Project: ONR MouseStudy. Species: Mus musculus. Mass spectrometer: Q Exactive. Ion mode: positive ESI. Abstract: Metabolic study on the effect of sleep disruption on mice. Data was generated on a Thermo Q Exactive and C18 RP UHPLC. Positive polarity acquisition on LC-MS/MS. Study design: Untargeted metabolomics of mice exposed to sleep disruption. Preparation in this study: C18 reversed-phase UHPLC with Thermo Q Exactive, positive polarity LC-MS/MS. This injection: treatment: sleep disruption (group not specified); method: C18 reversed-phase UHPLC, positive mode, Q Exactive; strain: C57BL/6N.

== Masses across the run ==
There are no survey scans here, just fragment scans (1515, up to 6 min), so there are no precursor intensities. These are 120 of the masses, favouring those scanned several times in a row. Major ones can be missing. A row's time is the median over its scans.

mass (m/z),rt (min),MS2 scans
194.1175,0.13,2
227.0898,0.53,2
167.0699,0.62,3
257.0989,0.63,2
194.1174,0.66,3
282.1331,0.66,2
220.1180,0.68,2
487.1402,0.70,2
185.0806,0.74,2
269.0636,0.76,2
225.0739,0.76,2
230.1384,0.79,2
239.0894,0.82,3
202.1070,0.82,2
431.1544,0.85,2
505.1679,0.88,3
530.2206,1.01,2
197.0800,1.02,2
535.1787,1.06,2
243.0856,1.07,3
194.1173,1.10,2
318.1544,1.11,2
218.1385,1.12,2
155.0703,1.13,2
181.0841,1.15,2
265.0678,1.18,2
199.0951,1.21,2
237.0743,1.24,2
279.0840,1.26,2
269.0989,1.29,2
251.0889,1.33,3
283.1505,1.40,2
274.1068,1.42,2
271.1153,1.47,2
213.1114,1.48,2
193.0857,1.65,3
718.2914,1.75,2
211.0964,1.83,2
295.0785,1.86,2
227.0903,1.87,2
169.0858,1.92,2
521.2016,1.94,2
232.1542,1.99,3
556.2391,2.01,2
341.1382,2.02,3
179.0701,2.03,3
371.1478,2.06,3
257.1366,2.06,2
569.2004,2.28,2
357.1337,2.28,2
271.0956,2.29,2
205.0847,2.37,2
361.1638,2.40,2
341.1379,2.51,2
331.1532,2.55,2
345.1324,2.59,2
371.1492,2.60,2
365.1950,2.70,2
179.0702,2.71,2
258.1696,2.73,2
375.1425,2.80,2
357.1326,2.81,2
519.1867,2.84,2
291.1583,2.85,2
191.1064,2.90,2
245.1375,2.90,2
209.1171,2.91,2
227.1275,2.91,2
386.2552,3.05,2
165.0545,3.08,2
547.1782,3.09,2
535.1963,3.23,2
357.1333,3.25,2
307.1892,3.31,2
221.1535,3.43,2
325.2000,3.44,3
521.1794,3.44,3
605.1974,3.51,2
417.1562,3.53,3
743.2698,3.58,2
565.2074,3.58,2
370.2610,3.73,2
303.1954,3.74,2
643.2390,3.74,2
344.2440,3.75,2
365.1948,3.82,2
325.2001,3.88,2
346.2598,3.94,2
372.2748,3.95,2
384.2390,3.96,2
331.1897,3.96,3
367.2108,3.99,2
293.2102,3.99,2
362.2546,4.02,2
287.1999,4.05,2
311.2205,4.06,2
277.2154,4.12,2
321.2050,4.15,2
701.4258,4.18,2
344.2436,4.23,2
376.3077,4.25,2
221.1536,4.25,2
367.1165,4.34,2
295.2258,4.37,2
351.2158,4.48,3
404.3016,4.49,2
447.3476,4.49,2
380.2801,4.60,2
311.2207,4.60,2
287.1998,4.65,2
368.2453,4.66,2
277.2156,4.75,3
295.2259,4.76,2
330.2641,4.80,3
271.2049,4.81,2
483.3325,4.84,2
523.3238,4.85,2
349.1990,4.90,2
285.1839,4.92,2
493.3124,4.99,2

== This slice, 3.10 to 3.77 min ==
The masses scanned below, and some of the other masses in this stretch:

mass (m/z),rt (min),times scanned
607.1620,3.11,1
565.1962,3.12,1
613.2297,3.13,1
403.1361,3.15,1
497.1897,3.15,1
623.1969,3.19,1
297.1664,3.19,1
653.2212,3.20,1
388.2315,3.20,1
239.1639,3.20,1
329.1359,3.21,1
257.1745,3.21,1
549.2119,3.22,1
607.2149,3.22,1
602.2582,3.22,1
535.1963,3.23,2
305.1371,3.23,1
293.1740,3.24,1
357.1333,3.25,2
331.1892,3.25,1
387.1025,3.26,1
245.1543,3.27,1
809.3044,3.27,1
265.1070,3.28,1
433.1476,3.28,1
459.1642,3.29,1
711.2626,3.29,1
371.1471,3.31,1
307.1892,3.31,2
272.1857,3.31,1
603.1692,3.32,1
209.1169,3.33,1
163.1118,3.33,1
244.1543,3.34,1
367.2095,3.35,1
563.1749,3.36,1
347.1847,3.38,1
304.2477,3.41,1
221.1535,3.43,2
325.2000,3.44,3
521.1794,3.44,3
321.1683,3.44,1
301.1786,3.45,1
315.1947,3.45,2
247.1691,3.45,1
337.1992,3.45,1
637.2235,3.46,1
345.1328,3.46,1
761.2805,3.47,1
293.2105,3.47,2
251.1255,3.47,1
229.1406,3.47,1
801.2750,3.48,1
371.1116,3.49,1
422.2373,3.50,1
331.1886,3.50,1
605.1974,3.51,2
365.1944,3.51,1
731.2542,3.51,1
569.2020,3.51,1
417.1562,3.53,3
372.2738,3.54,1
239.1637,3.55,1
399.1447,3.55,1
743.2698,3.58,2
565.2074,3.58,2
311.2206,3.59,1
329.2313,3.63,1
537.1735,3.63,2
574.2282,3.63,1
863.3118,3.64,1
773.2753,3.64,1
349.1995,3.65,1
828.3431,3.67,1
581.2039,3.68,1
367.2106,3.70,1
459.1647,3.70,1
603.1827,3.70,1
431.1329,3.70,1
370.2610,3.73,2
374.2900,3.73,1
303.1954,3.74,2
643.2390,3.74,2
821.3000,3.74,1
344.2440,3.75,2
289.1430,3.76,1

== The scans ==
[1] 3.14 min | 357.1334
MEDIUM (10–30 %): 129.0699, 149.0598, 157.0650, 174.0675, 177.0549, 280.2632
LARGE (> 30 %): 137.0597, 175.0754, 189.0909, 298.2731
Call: Likely formula C20H20O6 ([M+H]+, ion C20H21O6+). Estimated probability 0.85.
Peak assignments: 129.0699 C10H9+; 149.0598 C9H9O2+; 157.0650 C11H9O+; 174.0675 C11H10O2+•; 175.0754 C11H11O2+; 177.0549 C10H9O3+; 189.0909 C12H13O2+

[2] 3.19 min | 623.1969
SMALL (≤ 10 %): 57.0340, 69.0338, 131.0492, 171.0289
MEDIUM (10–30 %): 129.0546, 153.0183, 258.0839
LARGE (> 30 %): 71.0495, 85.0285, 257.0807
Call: Likely formula C29H34O15 ([M+H]+, ion C29H35O15+). Estimated probability 0.99. Class: Flavonoids.
Chance of each structure for C29H34O15 [M+H]+: CC1OC(OC2C(Oc3cc(O)c4c(c3)OC(c3ccccc3)CC4=O)OC(COC(=O)CO)C(O)C2O)C(O)C(O)C1O (in silico), p=19%; none of these, p=81%
Peak assignments: 57.0340 C3H5O+; 69.0338 C4H5O+; 71.0495 C4H7O+; 85.0285 C4H5O2+; 129.0546 C6H9O3+; 131.0492 C9H7O+; 153.0183 C7H5O4+; 171.0289 C7H7O5+; 257.0807 C15H13O4+

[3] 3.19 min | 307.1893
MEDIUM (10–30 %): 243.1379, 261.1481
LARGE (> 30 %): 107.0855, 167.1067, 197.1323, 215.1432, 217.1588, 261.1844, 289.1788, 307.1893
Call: Ion formula C18H27O4+; adduct and structure open. Estimated probability 1.00.
Peak assignments: 107.0855 C8H11+; 167.1067 C10H15O2+; 197.1323 C15H17+; 215.1432 C15H19O+; 217.1588 C15H21O+; 243.1379 C16H19O2+; 261.1481 C16H21O3+; 261.1844 C17H25O2+; 289.1788 C18H25O3+; 307.1893 C18H27O4+ precursor

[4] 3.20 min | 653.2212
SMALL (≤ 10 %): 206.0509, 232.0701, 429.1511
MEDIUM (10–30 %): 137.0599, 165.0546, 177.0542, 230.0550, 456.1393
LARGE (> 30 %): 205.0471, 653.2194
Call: Likely formula C32H38O13 ([M+Na]+, ion C32H38NaO13+). Estimated probability 0.93. Class: Furanoid lignans.
Peak assignments: 165.0546 C9H9O3+; 177.0542 C10H9O3+; 205.0471 C9H10NaO4+; 230.0550 C11H11NaO4+•; 429.1511 C21H26NaO8+; 653.2194 C32H38NaO13+ precursor

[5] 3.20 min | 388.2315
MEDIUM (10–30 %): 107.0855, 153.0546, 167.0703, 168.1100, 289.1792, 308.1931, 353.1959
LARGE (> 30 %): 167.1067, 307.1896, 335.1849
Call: Likely formula C19H30O7 ([M+NH4]+, ion C19H34NO7+). Estimated probability 0.98.
Peak assignments: 107.0855 C8H11+; 153.0546 C8H9O3+; 167.0703 C9H11O3+; 167.1067 C10H15O2+; 289.1792 C18H25O3+; 307.1896 C18H27O4+; 335.1849 C19H27O5+; 353.1959 C19H29O6+

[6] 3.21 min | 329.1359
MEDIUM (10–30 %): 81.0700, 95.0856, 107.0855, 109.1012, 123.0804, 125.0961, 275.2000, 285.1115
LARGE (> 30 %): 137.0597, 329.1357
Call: Best ion formula, uncertain: C17H22NaO5+. Estimated probability 0.79.
Peak assignments: 81.0700 C6H9+; 95.0856 C7H11+; 107.0855 C8H11+; 109.1012 C8H13+; 123.0804 C8H11O+; 125.0961 C8H13O+; 329.1357 C17H22NaO5+ precursor

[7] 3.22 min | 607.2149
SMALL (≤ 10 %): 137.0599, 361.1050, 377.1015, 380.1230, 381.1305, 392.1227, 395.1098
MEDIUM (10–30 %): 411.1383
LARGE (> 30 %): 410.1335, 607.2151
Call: Likely formula C31H36O11 ([M+Na]+, ion C31H36NaO11+). Estimated probability 0.92. Class: 2-arylbenzofuran flavonoids.
Chance of each structure for C31H36O11 [M+Na]+: buddlenol B, COc1cc(C(O)C(CO)Oc2c(OC)cc(C3Oc4c(OC)cc(C=CCO)cc4C3CO)cc2OC)ccc1O, p=47%; none of these, p=53%
Peak assignments: 380.1230 C20H21NaO6+•; 381.1305 C20H22NaO6+; 392.1227 C21H21NaO6+•; 395.1098 C20H20NaO7+; 410.1335 C21H23NaO7+•; 607.2151 C31H36NaO11+ precursor

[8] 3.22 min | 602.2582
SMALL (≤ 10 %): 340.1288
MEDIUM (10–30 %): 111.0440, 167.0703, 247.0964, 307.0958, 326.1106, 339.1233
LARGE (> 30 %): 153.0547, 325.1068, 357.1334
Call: Comes out with scan 7, and together they fit one molecule, C31H36O11, as [M+Na]+ there and [M+NH4]+ here. So this ion is probably C31H40NO11+.
Chance of each structure for C31H36O11 [M+NH4]+: buddlenol B, COc1cc(C(O)C(CO)Oc2c(OC)cc(C3Oc4c(OC)cc(C=CCO)cc4C3CO)cc2OC)ccc1O, p=19%; COC1=CC2(C=C(OC)C1=O)C(CO)C(c1ccc(O)c(OC)c1)OC2C(CO)Oc1ccc(C=CCO)cc1OC, p=4%; Hedyotol C, COc1cc(C(O)C(CO)Oc2c(OC)cc(C3OCC4C(c5ccc(O)c(OC)c5)OCC34)cc2OC)ccc1O, p=4%; none of these, p=73%
Peak assignments: 111.0440 C6H7O2+; 153.0547 C8H9O3+; 167.0703 C9H11O3+; 247.0964 C14H15O4+; 307.0958 C19H15O4+; 325.1068 C19H17O5+; 339.1233 C20H19O5+; 357.1334 C20H21O6+

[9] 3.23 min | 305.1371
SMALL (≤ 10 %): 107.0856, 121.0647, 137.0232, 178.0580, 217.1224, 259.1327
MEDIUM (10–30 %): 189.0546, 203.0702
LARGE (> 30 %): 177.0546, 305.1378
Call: Likely formula C17H20O5 ([M+H]+, ion C17H21O5+). Estimated probability 0.96. Class: Prenol lipids.
Chance of each structure for C17H20O5 [M+H]+: CC1(C(=O)O)CCCC2(C)c3cc(O)c(O)cc3C(=O)CC12 (in silico), p=9%; CC1(C(=O)O)CCCC2(C)c3ccc(O)c(O)c3C(=O)CC12 (in silico), p=6%; none of these, p=85%
Peak assignments: 107.0856 C8H11+; 121.0647 C8H9O+; 137.0232 C7H5O3+; 177.0546 C10H9O3+; 189.0546 C11H9O3+; 203.0702 C12H11O3+; 217.1224 C14H17O2+; 259.1327 C16H19O3+; 305.1378 C17H21O5+ precursor

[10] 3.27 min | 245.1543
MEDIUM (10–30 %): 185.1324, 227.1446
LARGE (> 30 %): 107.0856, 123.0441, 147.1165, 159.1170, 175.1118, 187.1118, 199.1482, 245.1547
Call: Ion formula C16H21O2+; adduct and structure open. Estimated probability 1.00.
Peak assignments: 107.0856 C8H11+; 123.0441 C7H7O2+; 147.1165 C11H15+; 159.1170 C12H15+; 175.1118 C12H15O+; 185.1324 C14H17+; 187.1118 C13H15O+; 199.1482 C15H19+; 245.1547 C16H21O2+ precursor

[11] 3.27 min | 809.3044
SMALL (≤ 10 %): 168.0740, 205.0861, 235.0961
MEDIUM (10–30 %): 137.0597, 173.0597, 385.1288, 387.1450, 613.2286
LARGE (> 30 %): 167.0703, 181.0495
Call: Likely formula C42H48O16 ([M+H]+, ion C42H49O16+). Estimated probability 0.93.
Peak assignments: 167.0703 C9H11O3+; 173.0597 C11H9O2+; 181.0495 C9H9O4+; 205.0861 C12H13O3+; 235.0961 C13H15O4+; 385.1288 C21H21O7+; 387.1450 C21H23O7+; 613.2286 C32H37O12+

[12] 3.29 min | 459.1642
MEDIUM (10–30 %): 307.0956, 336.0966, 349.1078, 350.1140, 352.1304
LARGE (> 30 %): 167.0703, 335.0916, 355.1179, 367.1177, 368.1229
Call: Ion formula C24H27O9+; adduct and structure open. Estimated probability 0.92.
Peak assignments: 167.0703 C9H11O3+; 307.0956 C19H15O4+; 349.1078 C21H17O5+; 350.1140 C21H18O5+•; 352.1304 C21H20O5+•; 355.1179 C20H19O6+; 367.1177 C21H19O6+

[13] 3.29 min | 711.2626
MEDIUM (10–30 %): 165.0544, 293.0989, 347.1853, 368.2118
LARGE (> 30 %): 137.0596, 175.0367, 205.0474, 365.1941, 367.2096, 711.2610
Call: Likely formula C35H44O14 ([M+Na]+, ion C35H44NaO14+). This scan alone may not settle the call. Estimated probability 0.87.
Peak assignments: 165.0544 C9H9O3+; 175.0367 C8H8NaO3+; 205.0474 C9H10NaO4+; 293.0989 C13H18NaO6+; 347.1853 C20H27O5+; 711.2610 C35H44NaO14+ precursor

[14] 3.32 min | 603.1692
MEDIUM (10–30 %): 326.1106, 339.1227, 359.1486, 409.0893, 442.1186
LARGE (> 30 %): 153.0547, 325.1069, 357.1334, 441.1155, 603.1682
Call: Likely formula C27H32O14 ([M+Na]+, ion C27H32NaO14+). Estimated probability 0.96.
Peak assignments: 153.0547 C8H9O3+; 325.1069 C19H17O5+; 339.1227 C20H19O5+; 357.1334 C20H21O6+; 359.1486 C20H23O6+; 409.0893 C20H18NaO8+; 441.1155 C21H22NaO9+; 603.1682 C27H32NaO14+ precursor

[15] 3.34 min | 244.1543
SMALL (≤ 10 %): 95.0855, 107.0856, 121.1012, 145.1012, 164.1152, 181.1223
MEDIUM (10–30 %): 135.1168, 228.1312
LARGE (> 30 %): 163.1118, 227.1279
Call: Ion formula C12H22NO4+; adduct and structure open. Estimated probability 1.00.
Peak assignments: 95.0855 C7H11+; 107.0856 C8H11+; 121.1012 C9H13+; 135.1168 C10H15+; 145.1012 C11H13+; 163.1118 C11H15O+; 181.1223 C11H17O2+; 227.1279 C12H19O4+

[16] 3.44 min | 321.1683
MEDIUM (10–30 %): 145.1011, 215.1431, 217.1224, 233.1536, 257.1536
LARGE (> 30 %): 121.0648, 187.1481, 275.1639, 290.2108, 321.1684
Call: Likely formula C18H24O5 ([M+H]+, ion C18H25O5+). Estimated probability 0.75.
Peak assignments: 121.0648 C8H9O+; 145.1011 C11H13+; 187.1481 C14H19+; 215.1431 C15H19O+; 217.1224 C14H17O2+; 233.1536 C15H21O2+; 257.1536 C17H21O2+; 275.1639 C17H23O3+; 321.1684 C18H25O5+ precursor

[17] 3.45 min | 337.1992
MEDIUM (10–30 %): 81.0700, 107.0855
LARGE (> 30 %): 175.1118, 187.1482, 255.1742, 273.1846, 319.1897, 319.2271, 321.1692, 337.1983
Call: Precursor loses H2O to 319.1897, CH2O2 + H2O to 273.1846. Ranked ion formulas (unconfirmed): C19H29O5+, score 0.89. If C19H29O5+: fragment formulas: 321.1692 C18H25O5+, 319.1897 C19H27O4+, 273.1846 C18H25O2+, 255.1742 C18H23O+, 187.1482 C14H19+, 175.1118 C12H15O+, 107.0855 C8H11+, 81.0700 C6H9+. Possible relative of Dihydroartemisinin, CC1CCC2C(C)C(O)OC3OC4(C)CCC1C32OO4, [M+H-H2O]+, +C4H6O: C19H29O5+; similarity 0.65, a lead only.

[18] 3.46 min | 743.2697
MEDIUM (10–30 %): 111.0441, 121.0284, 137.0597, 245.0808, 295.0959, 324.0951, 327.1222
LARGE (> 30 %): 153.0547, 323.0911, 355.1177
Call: Best ion formula, uncertain: C41H43O13+. Another ion of the same compound would help confirm this. Estimated probability 0.76.
Peak assignments: 111.0441 C6H7O2+; 121.0284 C7H5O2+; 153.0547 C8H9O3+; 245.0808 C14H13O4+; 295.0959 C18H15O4+; 323.0911 C19H15O5+; 327.1222 C19H19O5+; 355.1177 C20H19O6+

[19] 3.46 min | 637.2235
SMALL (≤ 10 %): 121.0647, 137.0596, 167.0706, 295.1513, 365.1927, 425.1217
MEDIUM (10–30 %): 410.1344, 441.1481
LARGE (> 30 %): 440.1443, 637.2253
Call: [M+Na]+ of C32H38O12; a weak lead is buddlenol C, COc1cc(C(O)C(CO)Oc2c(OC)cc(C3OCC4C(c5cc(OC)c(O)c(OC)c5)OCC34)cc2OC)ccc1O or something close to it. Estimated probability 0.52.
Chance of each structure for C32H38O12 [M+Na]+: buddlenol C, COc1cc(C(O)C(CO)Oc2c(OC)cc(C3OCC4C(c5cc(OC)c(O)c(OC)c5)OCC34)cc2OC)ccc1O, p=16%; COc1cc(C2OCC3C(c4cc(OC)c(OC(CO)C(O)c5cccc(O)c5OC)c(OC)c4)OCC23)cc(OC)c1O, p=7%; COc1cc(C(O)C(OC)Oc2c(OC)cc(C3OCC4C(c5cc(OC)c(O)c(OC)c5)OCC34)cc2OC)ccc1O, p=4%; none of these, p=73%
Peak assignments: 121.0647 C8H9O+; 167.0706 C9H11O3+; 295.1513 C14H24NaO5+; 365.1927 C18H30NaO6+; 637.2253 C32H38NaO12+ precursor

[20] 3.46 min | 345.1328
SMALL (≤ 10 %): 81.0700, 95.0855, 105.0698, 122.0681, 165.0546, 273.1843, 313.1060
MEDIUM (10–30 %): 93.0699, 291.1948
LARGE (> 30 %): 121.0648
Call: Best ion formula, uncertain: C19H21O6+. Estimated probability 0.81.
Peak assignments: 81.0700 C6H9+; 93.0699 C7H9+; 95.0855 C7H11+; 105.0698 C8H9+; 121.0648 C8H9O+; 165.0546 C9H9O3+; 313.1060 C18H17O5+

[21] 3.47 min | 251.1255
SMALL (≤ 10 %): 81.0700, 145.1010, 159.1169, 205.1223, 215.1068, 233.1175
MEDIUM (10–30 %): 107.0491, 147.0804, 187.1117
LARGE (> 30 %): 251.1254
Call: Probably FA 12:2;O2, C12H20O4, as [M+Na]+. Another ion of the same compound would help confirm this. Estimated probability 0.70.
Peak assignments: 81.0700 C6H9+; 107.0491 C7H7O+; 145.1010 C11H13+; 147.0804 C10H11O+; 159.1169 C12H15+; 251.1254 C12H20NaO4+ precursor

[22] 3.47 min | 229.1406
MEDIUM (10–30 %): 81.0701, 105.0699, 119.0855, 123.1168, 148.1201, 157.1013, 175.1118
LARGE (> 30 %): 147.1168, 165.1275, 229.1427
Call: Best ion formula, uncertain: C12H21O4+. Estimated probability 0.83.
Peak assignments: 81.0701 C6H9+; 105.0699 C8H9+; 119.0855 C9H11+; 123.1168 C9H15+; 147.1168 C11H15+; 157.1013 C12H13+; 165.1275 C11H17O+; 175.1118 C12H15O+; 229.1427 C12H21O4+ precursor

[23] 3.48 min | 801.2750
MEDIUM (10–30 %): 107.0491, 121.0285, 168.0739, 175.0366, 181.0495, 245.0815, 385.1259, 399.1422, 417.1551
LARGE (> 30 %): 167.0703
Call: Best ion formula, uncertain: C41H46NaO15+. This scan alone may not settle the call. Estimated probability 0.68.
Chance of each structure for C41H46O15 [M+Na]+: COc1cc(C(O)C(CO)Oc2ccc(C(O)C(CO)Oc3c(OC)cc(C4Oc5c(OC)cc(C=CC=O)cc5C4CO)cc3OC)cc2OC)ccc1O, p=39%; none of these, p=61%
Peak assignments: 107.0491 C7H7O+; 121.0285 C7H5O2+; 167.0703 C9H11O3+; 175.0366 C8H8NaO3+; 181.0495 C9H9O4+; 245.0815 C14H13O4+; 417.1551 C22H25O8+

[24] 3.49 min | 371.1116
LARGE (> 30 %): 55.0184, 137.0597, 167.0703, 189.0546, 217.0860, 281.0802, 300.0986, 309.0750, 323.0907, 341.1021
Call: Best ion formula, uncertain: C20H19O7+. Estimated probability 0.59.
Peak assignments: 55.0184 C3H3O+; 167.0703 C9H11O3+; 189.0546 C11H9O3+; 217.0860 C13H13O3+; 281.0802 C17H13O4+; 300.0986 C17H16O5+•; 309.0750 C18H13O5+; 323.0907 C19H15O5+; 341.1021 C19H17O6+

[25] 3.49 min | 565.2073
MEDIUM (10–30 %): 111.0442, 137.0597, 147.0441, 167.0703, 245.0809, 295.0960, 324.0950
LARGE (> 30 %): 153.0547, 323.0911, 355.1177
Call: Likely formula C31H32O10 ([M+H]+, ion C31H33O10+). Estimated probability 0.81.
Peak assignments: 111.0442 C6H7O2+; 147.0441 C9H7O2+; 153.0547 C8H9O3+; 167.0703 C9H11O3+; 245.0809 C14H13O4+; 295.0960 C18H15O4+; 323.0911 C19H15O5+; 355.1177 C20H19O6+

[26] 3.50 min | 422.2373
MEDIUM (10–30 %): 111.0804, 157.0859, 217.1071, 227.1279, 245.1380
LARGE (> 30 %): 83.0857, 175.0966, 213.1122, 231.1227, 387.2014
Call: Best ion formula, uncertain: C19H36NO9+.
Peak assignments: 83.0857 C6H11+; 111.0804 C7H11O+; 157.0859 C8H13O3+; 175.0966 C8H15O4+; 213.1122 C11H17O4+; 217.1071 C10H17O5+; 227.1279 C12H19O4+; 231.1227 C11H19O5+; 245.1380 C12H21O5+; 387.2014 C19H31O8+

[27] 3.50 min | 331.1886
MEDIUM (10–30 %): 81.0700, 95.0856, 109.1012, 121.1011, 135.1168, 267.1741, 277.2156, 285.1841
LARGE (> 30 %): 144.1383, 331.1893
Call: Best ion formula, uncertain: C20H27O4+. This scan alone may not settle the call. Estimated probability 0.89.
Peak assignments: 81.0700 C6H9+; 95.0856 C7H11+; 109.1012 C8H13+; 121.1011 C9H13+; 135.1168 C10H15+; 267.1741 C19H23O+; 285.1841 C19H25O2+; 331.1893 C20H27O4+ precursor

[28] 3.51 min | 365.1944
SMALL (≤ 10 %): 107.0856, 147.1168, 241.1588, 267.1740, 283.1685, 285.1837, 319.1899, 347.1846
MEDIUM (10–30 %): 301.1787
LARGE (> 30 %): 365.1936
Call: Ion formula C20H29O6+; adduct and structure open. This scan alone may not settle the call. Estimated probability 0.94.
Peak assignments: 107.0856 C8H11+; 147.1168 C11H15+; 241.1588 C17H21O+; 267.1740 C19H23O+; 283.1685 C19H23O2+; 285.1837 C19H25O2+; 301.1787 C19H25O3+; 319.1899 C19H27O4+; 347.1846 C20H27O5+; 365.1936 C20H29O6+ precursor

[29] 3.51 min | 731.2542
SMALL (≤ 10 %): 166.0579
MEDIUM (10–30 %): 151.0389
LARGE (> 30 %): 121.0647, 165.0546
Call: Best ion formula, uncertain: C36H43O16+. Estimated probability 0.69.
Peak assignments: 121.0647 C8H9O+; 151.0389 C8H7O3+; 165.0546 C9H9O3+

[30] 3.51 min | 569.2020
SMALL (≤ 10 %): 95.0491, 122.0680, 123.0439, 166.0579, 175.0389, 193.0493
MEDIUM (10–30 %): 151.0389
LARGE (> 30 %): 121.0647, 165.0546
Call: Best ion formula, uncertain: C30H33O11+. Estimated probability 0.82.
Peak assignments: 95.0491 C6H7O+; 121.0647 C8H9O+; 123.0439 C7H7O2+; 151.0389 C8H7O3+; 165.0546 C9H9O3+; 175.0389 C10H7O3+; 193.0493 C10H9O4+

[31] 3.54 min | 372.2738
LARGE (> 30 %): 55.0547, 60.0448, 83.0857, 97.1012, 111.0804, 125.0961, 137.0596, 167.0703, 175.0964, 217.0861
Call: Best ion formula, uncertain: C20H38NO5+. Estimated probability 0.78.
Peak assignments: 55.0547 C4H7+; 83.0857 C6H11+; 97.1012 C7H13+; 111.0804 C7H11O+; 125.0961 C8H13O+; 167.0703 C9H11O3+; 175.0964 C8H15O4+

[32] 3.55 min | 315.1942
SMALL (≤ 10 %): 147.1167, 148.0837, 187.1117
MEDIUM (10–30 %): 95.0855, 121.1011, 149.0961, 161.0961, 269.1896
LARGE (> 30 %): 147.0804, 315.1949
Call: Best ion formula, uncertain: C18H28NaO3+. Another ion of the same compound would help confirm this. Estimated probability 0.77.
Peak assignments: 95.0855 C7H11+; 121.1011 C9H13+; 147.0804 C10H11O+; 147.1167 C11H15+; 149.0961 C10H13O+; 161.0961 C11H13O+; 187.1117 C13H15O+; 315.1949 C18H28NaO3+ precursor

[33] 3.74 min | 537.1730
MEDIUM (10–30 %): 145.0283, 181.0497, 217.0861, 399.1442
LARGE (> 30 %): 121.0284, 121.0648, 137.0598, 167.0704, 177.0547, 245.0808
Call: Likely formula C29H28O10 ([M+H]+, ion C29H29O10+). This scan alone may not settle the call. Estimated probability 0.73.
Peak assignments: 121.0284 C7H5O2+; 121.0648 C8H9O+; 145.0283 C9H5O2+; 167.0704 C9H11O3+; 177.0547 C10H9O3+; 181.0497 C9H9O4+; 217.0861 C13H13O3+; 245.0808 C14H13O4+; 399.1442 C22H23O7+

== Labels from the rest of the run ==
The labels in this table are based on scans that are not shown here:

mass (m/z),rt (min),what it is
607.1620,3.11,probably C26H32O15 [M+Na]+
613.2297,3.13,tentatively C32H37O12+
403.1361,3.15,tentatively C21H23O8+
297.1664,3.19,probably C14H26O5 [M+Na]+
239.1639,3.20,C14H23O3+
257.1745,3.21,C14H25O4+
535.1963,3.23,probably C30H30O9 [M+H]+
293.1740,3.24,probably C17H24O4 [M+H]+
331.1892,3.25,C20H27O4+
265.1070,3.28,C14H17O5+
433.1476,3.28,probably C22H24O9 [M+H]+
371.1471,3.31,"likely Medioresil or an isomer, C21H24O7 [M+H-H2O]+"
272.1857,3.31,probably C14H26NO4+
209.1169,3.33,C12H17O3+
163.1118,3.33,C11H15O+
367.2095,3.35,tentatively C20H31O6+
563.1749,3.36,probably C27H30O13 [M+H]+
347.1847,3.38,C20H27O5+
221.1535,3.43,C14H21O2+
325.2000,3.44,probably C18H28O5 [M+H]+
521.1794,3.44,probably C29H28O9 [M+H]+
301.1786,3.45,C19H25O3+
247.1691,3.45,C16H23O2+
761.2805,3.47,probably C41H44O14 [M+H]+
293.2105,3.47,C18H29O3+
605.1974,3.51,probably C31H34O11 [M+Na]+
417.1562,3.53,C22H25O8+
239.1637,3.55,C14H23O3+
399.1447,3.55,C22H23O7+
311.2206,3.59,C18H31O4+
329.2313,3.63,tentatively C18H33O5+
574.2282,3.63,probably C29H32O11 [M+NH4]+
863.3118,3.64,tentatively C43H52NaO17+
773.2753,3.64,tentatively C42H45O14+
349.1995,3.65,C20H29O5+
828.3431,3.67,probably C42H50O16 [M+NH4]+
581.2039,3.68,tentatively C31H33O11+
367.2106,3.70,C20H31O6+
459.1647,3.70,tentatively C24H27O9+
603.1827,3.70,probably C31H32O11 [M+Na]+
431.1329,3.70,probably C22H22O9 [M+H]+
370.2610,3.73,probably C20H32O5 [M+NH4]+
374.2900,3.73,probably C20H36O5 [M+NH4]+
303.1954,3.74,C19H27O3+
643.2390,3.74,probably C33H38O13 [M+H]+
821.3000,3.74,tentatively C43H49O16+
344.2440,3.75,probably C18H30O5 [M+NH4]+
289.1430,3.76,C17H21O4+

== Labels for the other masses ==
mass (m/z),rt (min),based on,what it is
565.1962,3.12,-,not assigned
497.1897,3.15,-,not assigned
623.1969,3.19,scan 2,probably C29H34O15 [M+H]+
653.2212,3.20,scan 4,probably C32H38O13 [M+Na]+
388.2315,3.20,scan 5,probably C19H30O7 [M+NH4]+
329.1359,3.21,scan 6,tentatively C17H22NaO5+
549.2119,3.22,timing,probably [M+H-2H2O]+ of the molecule that gives 602.2582 (C31H36O11)
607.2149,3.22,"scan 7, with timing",probably [M+Na]+ of the molecule that gives 602.2582 (C31H36O11)
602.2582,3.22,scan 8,probably C31H36O11 [M+NH4]+
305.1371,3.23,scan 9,probably C17H20O5 [M+H]+
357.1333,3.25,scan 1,probably C20H20O6 [M+H]+
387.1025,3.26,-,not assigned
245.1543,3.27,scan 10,C16H21O2+
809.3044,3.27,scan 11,probably C42H48O16 [M+H]+
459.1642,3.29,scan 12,C24H27O9+
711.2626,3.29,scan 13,probably C35H44O14 [M+Na]+
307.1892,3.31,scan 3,C18H27O4+
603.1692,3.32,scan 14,probably C27H32O14 [M+Na]+
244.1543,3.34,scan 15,C12H22NO4+
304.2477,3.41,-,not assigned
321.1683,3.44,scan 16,probably C18H24O5 [M+H]+
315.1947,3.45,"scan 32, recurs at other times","tentatively C18H28NaO3+ (perhaps background, or a peak's tail)"
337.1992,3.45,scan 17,not assigned
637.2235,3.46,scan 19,"tentatively buddlenol C or an isomer, C32H38O12 [M+Na]+"
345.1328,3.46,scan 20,tentatively C19H21O6+
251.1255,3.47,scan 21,"likely FA 12:2;O2, C12H20O4 [M+Na]+"
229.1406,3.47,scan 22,tentatively C12H21O4+
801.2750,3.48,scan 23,tentatively C41H46NaO15+
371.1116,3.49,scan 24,tentatively C20H19O7+
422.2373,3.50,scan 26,tentatively C19H36NO9+
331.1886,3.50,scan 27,tentatively C20H27O4+
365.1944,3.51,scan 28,probably C20H29O6+
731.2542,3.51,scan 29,tentatively C36H43O16+
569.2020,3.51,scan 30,tentatively C30H33O11+
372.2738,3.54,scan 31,tentatively C20H38NO5+
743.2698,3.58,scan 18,tentatively C41H43O13+
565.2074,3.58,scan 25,probably C31H32O10 [M+H]+
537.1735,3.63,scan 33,probably C29H28O10 [M+H]+

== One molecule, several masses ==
- At 3.22 min, 3 masses probably come from one molecule, C31H36O11: 602.2582 [M+NH4]+, 607.2149 [M+Na]+ and 549.2119 [M+H-2H2O]+.